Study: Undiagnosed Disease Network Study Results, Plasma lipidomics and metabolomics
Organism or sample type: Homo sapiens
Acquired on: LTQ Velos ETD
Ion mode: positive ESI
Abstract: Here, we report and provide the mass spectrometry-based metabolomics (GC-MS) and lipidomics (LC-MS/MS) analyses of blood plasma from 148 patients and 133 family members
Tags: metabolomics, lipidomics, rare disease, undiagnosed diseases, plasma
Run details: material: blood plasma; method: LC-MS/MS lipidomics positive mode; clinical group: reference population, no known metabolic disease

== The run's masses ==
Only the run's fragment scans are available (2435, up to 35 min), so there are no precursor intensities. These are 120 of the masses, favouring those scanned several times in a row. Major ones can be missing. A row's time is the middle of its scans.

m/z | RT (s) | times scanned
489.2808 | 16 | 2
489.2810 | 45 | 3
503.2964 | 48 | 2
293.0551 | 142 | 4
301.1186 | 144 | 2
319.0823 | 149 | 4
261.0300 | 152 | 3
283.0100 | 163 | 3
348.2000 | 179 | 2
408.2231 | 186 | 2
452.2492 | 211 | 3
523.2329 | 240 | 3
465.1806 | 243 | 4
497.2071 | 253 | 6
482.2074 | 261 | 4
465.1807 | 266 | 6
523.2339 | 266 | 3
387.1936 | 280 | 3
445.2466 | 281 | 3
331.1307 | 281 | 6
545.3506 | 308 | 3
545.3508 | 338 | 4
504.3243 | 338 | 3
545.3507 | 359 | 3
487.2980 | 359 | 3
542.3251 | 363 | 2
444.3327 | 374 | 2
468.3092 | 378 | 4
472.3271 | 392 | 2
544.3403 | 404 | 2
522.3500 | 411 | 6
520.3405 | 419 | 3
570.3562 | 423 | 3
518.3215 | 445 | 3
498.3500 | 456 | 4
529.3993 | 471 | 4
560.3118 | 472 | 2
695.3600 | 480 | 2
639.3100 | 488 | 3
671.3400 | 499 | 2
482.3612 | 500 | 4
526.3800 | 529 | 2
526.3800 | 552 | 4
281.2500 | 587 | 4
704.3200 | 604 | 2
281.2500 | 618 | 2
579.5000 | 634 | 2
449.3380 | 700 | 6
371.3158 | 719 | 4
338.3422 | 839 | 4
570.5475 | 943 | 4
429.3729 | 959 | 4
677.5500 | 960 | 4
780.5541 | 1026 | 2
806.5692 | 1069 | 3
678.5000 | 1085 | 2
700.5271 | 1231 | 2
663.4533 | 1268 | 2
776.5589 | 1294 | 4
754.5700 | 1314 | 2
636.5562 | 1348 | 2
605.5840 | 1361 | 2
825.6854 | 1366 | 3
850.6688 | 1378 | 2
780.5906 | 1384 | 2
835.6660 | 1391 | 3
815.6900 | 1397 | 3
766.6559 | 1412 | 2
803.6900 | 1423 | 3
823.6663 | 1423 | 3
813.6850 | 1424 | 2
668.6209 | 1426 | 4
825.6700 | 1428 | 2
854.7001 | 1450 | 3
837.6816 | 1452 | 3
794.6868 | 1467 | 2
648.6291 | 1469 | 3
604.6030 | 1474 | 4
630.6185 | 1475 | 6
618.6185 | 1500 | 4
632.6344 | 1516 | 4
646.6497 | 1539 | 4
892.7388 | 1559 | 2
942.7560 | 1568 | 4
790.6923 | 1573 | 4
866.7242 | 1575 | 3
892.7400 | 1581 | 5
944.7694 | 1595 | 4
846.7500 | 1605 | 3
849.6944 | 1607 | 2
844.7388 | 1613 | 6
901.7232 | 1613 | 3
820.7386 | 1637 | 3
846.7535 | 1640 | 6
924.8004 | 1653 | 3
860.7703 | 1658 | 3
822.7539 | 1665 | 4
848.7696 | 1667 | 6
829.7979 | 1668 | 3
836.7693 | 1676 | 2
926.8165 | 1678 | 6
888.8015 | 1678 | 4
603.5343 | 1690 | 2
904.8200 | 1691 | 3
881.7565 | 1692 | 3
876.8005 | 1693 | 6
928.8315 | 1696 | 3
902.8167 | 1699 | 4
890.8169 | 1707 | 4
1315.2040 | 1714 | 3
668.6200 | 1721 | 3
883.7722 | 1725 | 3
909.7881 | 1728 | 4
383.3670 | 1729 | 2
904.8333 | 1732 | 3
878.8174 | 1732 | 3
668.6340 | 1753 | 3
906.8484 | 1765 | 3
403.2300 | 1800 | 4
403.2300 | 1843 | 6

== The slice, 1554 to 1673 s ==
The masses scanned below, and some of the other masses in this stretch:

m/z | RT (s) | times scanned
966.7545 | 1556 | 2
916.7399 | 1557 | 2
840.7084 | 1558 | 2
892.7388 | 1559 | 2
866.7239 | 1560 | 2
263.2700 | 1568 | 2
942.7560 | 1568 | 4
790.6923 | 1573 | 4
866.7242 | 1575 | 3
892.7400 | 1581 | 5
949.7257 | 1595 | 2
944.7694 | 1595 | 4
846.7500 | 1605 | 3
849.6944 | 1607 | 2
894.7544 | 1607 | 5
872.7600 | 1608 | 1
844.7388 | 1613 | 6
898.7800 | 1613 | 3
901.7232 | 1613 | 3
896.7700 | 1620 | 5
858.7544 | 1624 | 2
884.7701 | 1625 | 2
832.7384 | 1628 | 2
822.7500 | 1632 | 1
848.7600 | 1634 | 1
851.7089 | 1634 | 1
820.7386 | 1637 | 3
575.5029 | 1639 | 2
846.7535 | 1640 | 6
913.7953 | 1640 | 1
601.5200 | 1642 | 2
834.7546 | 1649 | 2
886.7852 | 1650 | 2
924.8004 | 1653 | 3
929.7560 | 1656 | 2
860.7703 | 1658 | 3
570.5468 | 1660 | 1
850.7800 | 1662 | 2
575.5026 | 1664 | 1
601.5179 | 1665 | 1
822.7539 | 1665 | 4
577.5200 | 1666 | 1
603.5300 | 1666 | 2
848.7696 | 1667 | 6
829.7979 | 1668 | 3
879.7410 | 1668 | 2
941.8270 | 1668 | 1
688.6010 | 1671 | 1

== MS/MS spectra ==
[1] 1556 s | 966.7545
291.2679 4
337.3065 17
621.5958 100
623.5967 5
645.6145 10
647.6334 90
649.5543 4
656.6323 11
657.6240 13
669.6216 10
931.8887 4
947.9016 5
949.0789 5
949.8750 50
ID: Best ion formula, uncertain: C63H100NO6+.
Peak assignments: m/z 647.6334 C43H83O3+; m/z 623.5967 C40H79O4+; m/z 621.5958 C44H77O+

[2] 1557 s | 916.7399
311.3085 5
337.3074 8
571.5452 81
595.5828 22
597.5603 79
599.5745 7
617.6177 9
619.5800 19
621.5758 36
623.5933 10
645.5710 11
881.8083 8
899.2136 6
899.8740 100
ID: Best ion formula, uncertain: C59H98NO6+.
Peak assignments: m/z 645.5710 C41H75NO4+•; m/z 619.5800 C44H75O+; m/z 599.5745 C41H75O2+; m/z 597.5603 C41H73O2+; m/z 595.5828 C42H75O+; m/z 571.5452 C39H71O2+

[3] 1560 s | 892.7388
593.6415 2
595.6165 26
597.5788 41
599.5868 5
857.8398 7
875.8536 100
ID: Best ion formula, uncertain: C57H98NO6+. Much of the strong signal is not assigned to this ion.

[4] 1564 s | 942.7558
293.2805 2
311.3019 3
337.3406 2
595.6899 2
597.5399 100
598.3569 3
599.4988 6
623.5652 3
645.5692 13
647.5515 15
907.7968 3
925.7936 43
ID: Best ion formula, uncertain: C61H100NO6+.
Peak assignments: m/z 647.5515 C40H73NO5+•; m/z 645.5692 C41H75NO4+•; m/z 597.5399 C44H69+

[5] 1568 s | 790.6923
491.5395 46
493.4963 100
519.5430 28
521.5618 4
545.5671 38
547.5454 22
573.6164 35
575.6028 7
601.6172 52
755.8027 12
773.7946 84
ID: The ion is C49H92NO6+. Likely class: Glycerolipids. This scan alone may not settle the call.
Peak assignments: m/z 547.5454 C37H71O2+; m/z 545.5671 C38H73O+; m/z 493.4963 C33H65O2+

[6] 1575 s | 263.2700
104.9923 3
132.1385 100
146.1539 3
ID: Best ion formula, uncertain: C14H35N2O2+.
Peak assignments: m/z 132.1385 C7H18NO+

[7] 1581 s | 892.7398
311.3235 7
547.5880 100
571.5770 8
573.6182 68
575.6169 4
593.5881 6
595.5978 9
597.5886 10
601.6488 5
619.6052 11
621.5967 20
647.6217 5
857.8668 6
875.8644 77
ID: Best ion formula, uncertain: C57H98NO6+.

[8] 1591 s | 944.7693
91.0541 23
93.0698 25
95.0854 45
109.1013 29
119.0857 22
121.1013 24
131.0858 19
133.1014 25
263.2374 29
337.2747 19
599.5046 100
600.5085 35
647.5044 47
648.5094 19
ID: Level 3: TG 58:10 | C61H98O6 | [M+NH4]+.
Peak assignments: m/z 647.5044 C43H67O4+; m/z 599.5046 C39H67O4+; m/z 337.2747 C21H37O3+; m/z 263.2374 C18H31O+; m/z 133.1014 C10H13+; m/z 131.0858 C10H11+; m/z 121.1013 C9H13+; m/z 119.0857 C9H11+; m/z 109.1013 C8H13+; m/z 95.0854 C7H11+; m/z 93.0698 C7H9+; m/z 91.0541 C7H7+

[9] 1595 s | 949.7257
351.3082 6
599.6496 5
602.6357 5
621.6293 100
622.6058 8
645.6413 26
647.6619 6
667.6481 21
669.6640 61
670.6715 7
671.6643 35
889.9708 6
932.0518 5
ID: Elutes with scan 8, and the two masses fit one molecule, C61H98O6, as [M+NH4]+ there and [M+Na]+ here. That would make the ion C61H98NaO6+.
Peak assignments: m/z 671.6643 C44H88NaO2+

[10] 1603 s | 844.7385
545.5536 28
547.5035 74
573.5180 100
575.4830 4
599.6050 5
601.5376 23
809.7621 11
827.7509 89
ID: Best ion formula, uncertain: C53H98NO6+. Much of the strong signal is not assigned to this ion.

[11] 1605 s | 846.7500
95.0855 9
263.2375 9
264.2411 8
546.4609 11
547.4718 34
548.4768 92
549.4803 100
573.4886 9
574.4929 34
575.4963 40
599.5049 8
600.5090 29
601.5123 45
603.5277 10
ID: Best ion formula, uncertain: C53H98NO6+. The selected precursor is its M+2 isotope peak.

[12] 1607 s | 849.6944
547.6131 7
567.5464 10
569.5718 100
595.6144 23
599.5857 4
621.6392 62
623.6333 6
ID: The ion is C53H94NaO6+. This scan alone may not settle the call.

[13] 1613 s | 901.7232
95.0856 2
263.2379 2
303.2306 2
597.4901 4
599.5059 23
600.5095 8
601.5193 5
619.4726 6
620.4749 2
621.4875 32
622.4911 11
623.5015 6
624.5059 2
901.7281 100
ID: Best ion formula, uncertain: C57H98NaO6+.
Peak assignments: m/z 901.7281 C57H98NaO6+ (precursor); m/z 599.5059 C39H67O4+; m/z 597.4901 C39H65O4+; m/z 263.2379 C18H31O+; m/z 95.0856 C7H11+

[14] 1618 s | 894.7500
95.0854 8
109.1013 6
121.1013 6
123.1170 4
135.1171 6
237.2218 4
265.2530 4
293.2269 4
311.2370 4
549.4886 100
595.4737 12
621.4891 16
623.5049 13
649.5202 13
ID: [M+NH4]+ of TG 54:7, C57H96O6 (rule-based lipid annotation).
Peak assignments: m/z 649.5202 C43H69O4+; m/z 623.5049 C41H67O4+; m/z 621.4891 C41H65O4+; m/z 595.4737 C39H63O4+; m/z 549.4886 C35H65O4+; m/z 311.2370 C22H31O+; m/z 293.2269 C22H29+; m/z 265.2530 C18H33O+; m/z 237.2218 C16H29O+; m/z 135.1171 C10H15+; m/z 123.1170 C9H15+; m/z 121.1013 C9H13+; m/z 109.1013 C8H13+; m/z 95.0854 C7H11+

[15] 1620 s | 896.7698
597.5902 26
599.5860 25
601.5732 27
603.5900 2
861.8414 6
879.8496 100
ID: Best ion formula, uncertain: C57H102NO6+. Much of the strong signal is not assigned to this ion.

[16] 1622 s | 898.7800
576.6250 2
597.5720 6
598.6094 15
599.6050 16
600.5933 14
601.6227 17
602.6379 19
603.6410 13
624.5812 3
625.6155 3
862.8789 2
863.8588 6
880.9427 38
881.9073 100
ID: The ion is C57H102NO6+. The selected precursor is its M+2 isotope peak.

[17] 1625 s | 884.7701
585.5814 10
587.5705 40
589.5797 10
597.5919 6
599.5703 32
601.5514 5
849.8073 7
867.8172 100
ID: Best ion formula, uncertain: C56H102NO6+. Much of the strong signal is not assigned to this ion.

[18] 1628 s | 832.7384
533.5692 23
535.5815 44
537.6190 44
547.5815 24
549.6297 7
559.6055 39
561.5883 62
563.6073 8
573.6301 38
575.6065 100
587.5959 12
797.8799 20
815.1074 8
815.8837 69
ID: Best ion formula, uncertain: C52H98NO6+.

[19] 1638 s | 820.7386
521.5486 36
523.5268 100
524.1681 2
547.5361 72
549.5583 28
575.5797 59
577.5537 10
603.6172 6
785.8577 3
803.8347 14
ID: The ion is C51H98NO6+. This scan alone may not settle the call.
Peak assignments: m/z 577.5537 C38H73O3+; m/z 575.5797 C39H75O2+; m/z 549.5583 C37H73O2+

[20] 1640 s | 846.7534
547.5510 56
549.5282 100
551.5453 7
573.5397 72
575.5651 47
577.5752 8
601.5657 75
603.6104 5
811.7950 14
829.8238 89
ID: Best ion formula, uncertain: C53H100NO6+.

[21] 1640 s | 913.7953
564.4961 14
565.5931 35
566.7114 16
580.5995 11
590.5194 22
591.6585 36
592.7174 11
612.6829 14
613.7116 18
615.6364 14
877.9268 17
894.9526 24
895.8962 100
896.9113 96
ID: Best ion formula, uncertain: C57H105N2O6+. Another ion of the same compound would help confirm this.

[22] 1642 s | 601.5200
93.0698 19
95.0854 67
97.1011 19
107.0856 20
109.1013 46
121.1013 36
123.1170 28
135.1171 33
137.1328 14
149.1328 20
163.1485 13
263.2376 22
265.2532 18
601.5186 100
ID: C39H69O4+; most likely C39H70O5 as [M+H-H2O]+. No structure assigned.
Peak assignments: m/z 601.5186 C39H69O4+ (precursor); m/z 265.2532 C18H33O+; m/z 263.2376 C18H31O+; m/z 163.1485 C12H19+; m/z 149.1328 C11H17+; m/z 137.1328 C10H17+; m/z 135.1171 C10H15+; m/z 123.1170 C9H15+; m/z 121.1013 C9H13+; m/z 109.1013 C8H13+; m/z 107.0856 C8H11+; m/z 97.1011 C7H13+; m/z 95.0854 C7H11+; m/z 93.0698 C7H9+

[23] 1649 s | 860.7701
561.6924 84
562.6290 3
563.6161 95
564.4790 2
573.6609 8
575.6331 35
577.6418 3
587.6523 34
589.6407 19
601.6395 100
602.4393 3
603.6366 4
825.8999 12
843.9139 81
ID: Best ion formula, uncertain: C54H102NO6+.

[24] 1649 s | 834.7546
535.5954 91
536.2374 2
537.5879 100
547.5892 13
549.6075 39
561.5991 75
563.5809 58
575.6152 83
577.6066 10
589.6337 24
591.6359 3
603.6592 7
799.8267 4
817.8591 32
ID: Best ion formula, uncertain: C52H100NO6+. This scan alone may not settle the call.
Peak assignments: m/z 575.6152 C40H79O+; m/z 561.5991 C39H77O+

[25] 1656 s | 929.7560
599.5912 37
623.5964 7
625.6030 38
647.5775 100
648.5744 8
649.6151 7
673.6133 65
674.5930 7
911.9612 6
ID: Best ion formula, uncertain: C59H102NaO6+.
Peak assignments: m/z 623.5964 C40H79O4+

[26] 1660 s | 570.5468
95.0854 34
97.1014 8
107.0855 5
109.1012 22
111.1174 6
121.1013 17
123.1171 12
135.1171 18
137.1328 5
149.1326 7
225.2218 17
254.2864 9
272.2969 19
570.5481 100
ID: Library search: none. Formula: undetermined. By mass alone: 149.1326 C11H17+, 137.1328 C10H17+, 135.1171 C10H15+, 123.1171 C9H15+, 121.1013 C9H13+, 111.1174 C8H15+, 109.1012 C8H13+, 107.0855 C8H11+, 97.1014 C7H13+, 95.0854 C7H11+.

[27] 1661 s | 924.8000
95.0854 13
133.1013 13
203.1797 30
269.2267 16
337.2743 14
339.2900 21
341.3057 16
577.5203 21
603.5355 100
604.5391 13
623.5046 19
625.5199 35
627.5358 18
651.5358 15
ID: triacylglycerol; TG 56:6; C59H102O6; [M+NH4]+. Only the total of carbons and double bonds is known.
Peak assignments: m/z 651.5358 C43H71O4+; m/z 627.5358 C41H71O4+; m/z 625.5199 C41H69O4+; m/z 623.5046 C41H67O4+; m/z 603.5355 C39H71O4+; m/z 577.5203 C37H69O4+; m/z 341.3057 C21H41O3+; m/z 339.2900 C21H39O3+; m/z 337.2743 C21H37O3+; m/z 269.2267 C20H29+; m/z 203.1797 C15H23+; m/z 133.1013 C10H13+; m/z 95.0854 C7H11+

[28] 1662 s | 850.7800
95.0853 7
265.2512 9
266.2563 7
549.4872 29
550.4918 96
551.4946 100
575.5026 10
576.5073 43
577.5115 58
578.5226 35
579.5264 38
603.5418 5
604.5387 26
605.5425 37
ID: Best ion formula, uncertain: C53H102NO6+. The selected precursor is its M+2 isotope peak.

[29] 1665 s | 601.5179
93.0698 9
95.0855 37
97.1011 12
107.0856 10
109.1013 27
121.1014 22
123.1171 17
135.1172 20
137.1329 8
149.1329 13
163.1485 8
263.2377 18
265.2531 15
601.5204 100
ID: C39H69O4+; most likely C39H70O5 as [M+H-H2O]+. No structure assigned.
Peak assignments: m/z 601.5204 C39H69O4+ (precursor); m/z 265.2531 C18H33O+; m/z 263.2377 C18H31O+; m/z 163.1485 C12H19+; m/z 149.1329 C11H17+; m/z 137.1329 C10H17+; m/z 135.1172 C10H15+; m/z 123.1171 C9H15+; m/z 121.1014 C9H13+; m/z 109.1013 C8H13+; m/z 107.0856 C8H11+; m/z 97.1011 C7H13+; m/z 95.0855 C7H11+; m/z 93.0698 C7H9+

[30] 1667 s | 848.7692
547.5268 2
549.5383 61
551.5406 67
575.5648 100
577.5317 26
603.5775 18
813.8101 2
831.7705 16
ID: Best ion formula, uncertain: C53H102NO6+.
Peak assignments: m/z 831.7705 C53H101NO5+•; m/z 551.5406 C36H71O3+

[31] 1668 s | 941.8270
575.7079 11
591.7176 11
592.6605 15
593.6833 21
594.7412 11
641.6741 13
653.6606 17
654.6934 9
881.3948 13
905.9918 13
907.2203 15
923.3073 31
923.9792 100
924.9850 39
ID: Best ion formula, uncertain: C59H109N2O6+. Another ion of the same compound would help confirm this.

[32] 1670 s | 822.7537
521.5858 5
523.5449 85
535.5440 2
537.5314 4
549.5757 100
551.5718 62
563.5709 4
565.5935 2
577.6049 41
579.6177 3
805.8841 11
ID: Best ion formula, uncertain: C51H100NO6+. This scan alone may not settle the call.

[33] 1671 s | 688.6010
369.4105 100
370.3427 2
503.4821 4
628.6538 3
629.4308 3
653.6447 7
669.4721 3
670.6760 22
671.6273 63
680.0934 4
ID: A weak lead: CE 20:5, C47H74O2, [M+NH4]+. This scan alone may not settle the call.
Peak assignments: m/z 369.4105 C25H53O+

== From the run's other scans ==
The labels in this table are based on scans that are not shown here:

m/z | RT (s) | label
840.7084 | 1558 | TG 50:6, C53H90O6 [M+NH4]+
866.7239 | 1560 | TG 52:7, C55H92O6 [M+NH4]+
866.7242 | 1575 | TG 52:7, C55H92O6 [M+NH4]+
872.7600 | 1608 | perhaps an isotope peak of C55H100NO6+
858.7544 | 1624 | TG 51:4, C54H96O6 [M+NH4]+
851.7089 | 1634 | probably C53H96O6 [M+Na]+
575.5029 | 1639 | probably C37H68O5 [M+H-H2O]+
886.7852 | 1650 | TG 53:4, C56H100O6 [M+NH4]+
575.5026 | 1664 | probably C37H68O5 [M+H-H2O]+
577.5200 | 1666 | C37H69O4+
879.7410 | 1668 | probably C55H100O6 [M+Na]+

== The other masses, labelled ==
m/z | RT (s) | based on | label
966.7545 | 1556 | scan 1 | tentatively C63H100NO6+
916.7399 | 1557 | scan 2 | tentatively C59H98NO6+
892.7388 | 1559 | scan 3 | tentatively C57H98NO6+ (the spectrum may be mixed)
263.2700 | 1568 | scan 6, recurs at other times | tentatively C14H35N2O2+ (perhaps background, or a peak's tail)
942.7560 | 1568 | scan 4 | tentatively C61H100NO6+
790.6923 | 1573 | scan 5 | probably C49H92NO6+
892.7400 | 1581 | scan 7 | tentatively C57H98NO6+
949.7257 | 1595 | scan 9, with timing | probably [M+Na]+ of the molecule that gives 944.7694 (TG 58:10)
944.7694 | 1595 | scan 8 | TG 58:10, C61H98O6 [M+NH4]+
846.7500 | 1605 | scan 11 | perhaps an isotope peak of C53H98NO6+
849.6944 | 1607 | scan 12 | probably C53H94NaO6+
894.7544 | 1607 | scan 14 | TG 54:7, C57H96O6 [M+NH4]+
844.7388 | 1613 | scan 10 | tentatively C53H98NO6+ (the spectrum may be mixed)
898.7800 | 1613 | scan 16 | perhaps an isotope peak of C57H102NO6+
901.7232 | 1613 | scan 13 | tentatively C57H98NaO6+
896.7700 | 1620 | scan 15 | tentatively C57H102NO6+ (the spectrum may be mixed)
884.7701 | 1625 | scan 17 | tentatively C56H102NO6+ (the spectrum may be mixed)
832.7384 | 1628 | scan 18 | tentatively C52H98NO6+
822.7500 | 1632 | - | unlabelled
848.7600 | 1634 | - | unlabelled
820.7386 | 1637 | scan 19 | probably C51H98NO6+
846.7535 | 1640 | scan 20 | tentatively C53H100NO6+
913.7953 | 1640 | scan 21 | tentatively C57H105N2O6+
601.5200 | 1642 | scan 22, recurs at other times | probably C39H70O5 [M+H-H2O]+ (perhaps background, or a peak's tail)
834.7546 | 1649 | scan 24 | tentatively C52H100NO6+
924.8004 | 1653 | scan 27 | TG 56:6, C59H102O6 [M+NH4]+
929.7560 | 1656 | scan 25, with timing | probably [M+Na]+ of the molecule that gives 924.8004 (TG 56:6)
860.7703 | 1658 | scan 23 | tentatively C54H102NO6+
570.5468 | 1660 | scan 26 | unlabelled
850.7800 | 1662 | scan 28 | perhaps an isotope peak of C53H102NO6+
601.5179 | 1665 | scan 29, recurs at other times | probably C39H70O5 [M+H-H2O]+ (perhaps background, or a peak's tail)
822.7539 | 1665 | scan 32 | tentatively C51H100NO6+
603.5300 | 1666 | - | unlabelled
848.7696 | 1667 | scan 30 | tentatively C53H102NO6+
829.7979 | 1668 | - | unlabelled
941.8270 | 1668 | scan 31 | tentatively C59H109N2O6+
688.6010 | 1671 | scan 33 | tentatively CE 20:5, C47H74O2 [M+NH4]+

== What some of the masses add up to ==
- At 1595 s, 2 masses probably come from one molecule, TG 58:10 (C61H98O6): 944.7694 [M+NH4]+ and 949.7257 [M+Na]+.
- At 1653 s, 2 masses probably come from one molecule, TG 56:6 (C59H102O6): 924.8004 [M+NH4]+ and 929.7560 [M+Na]+.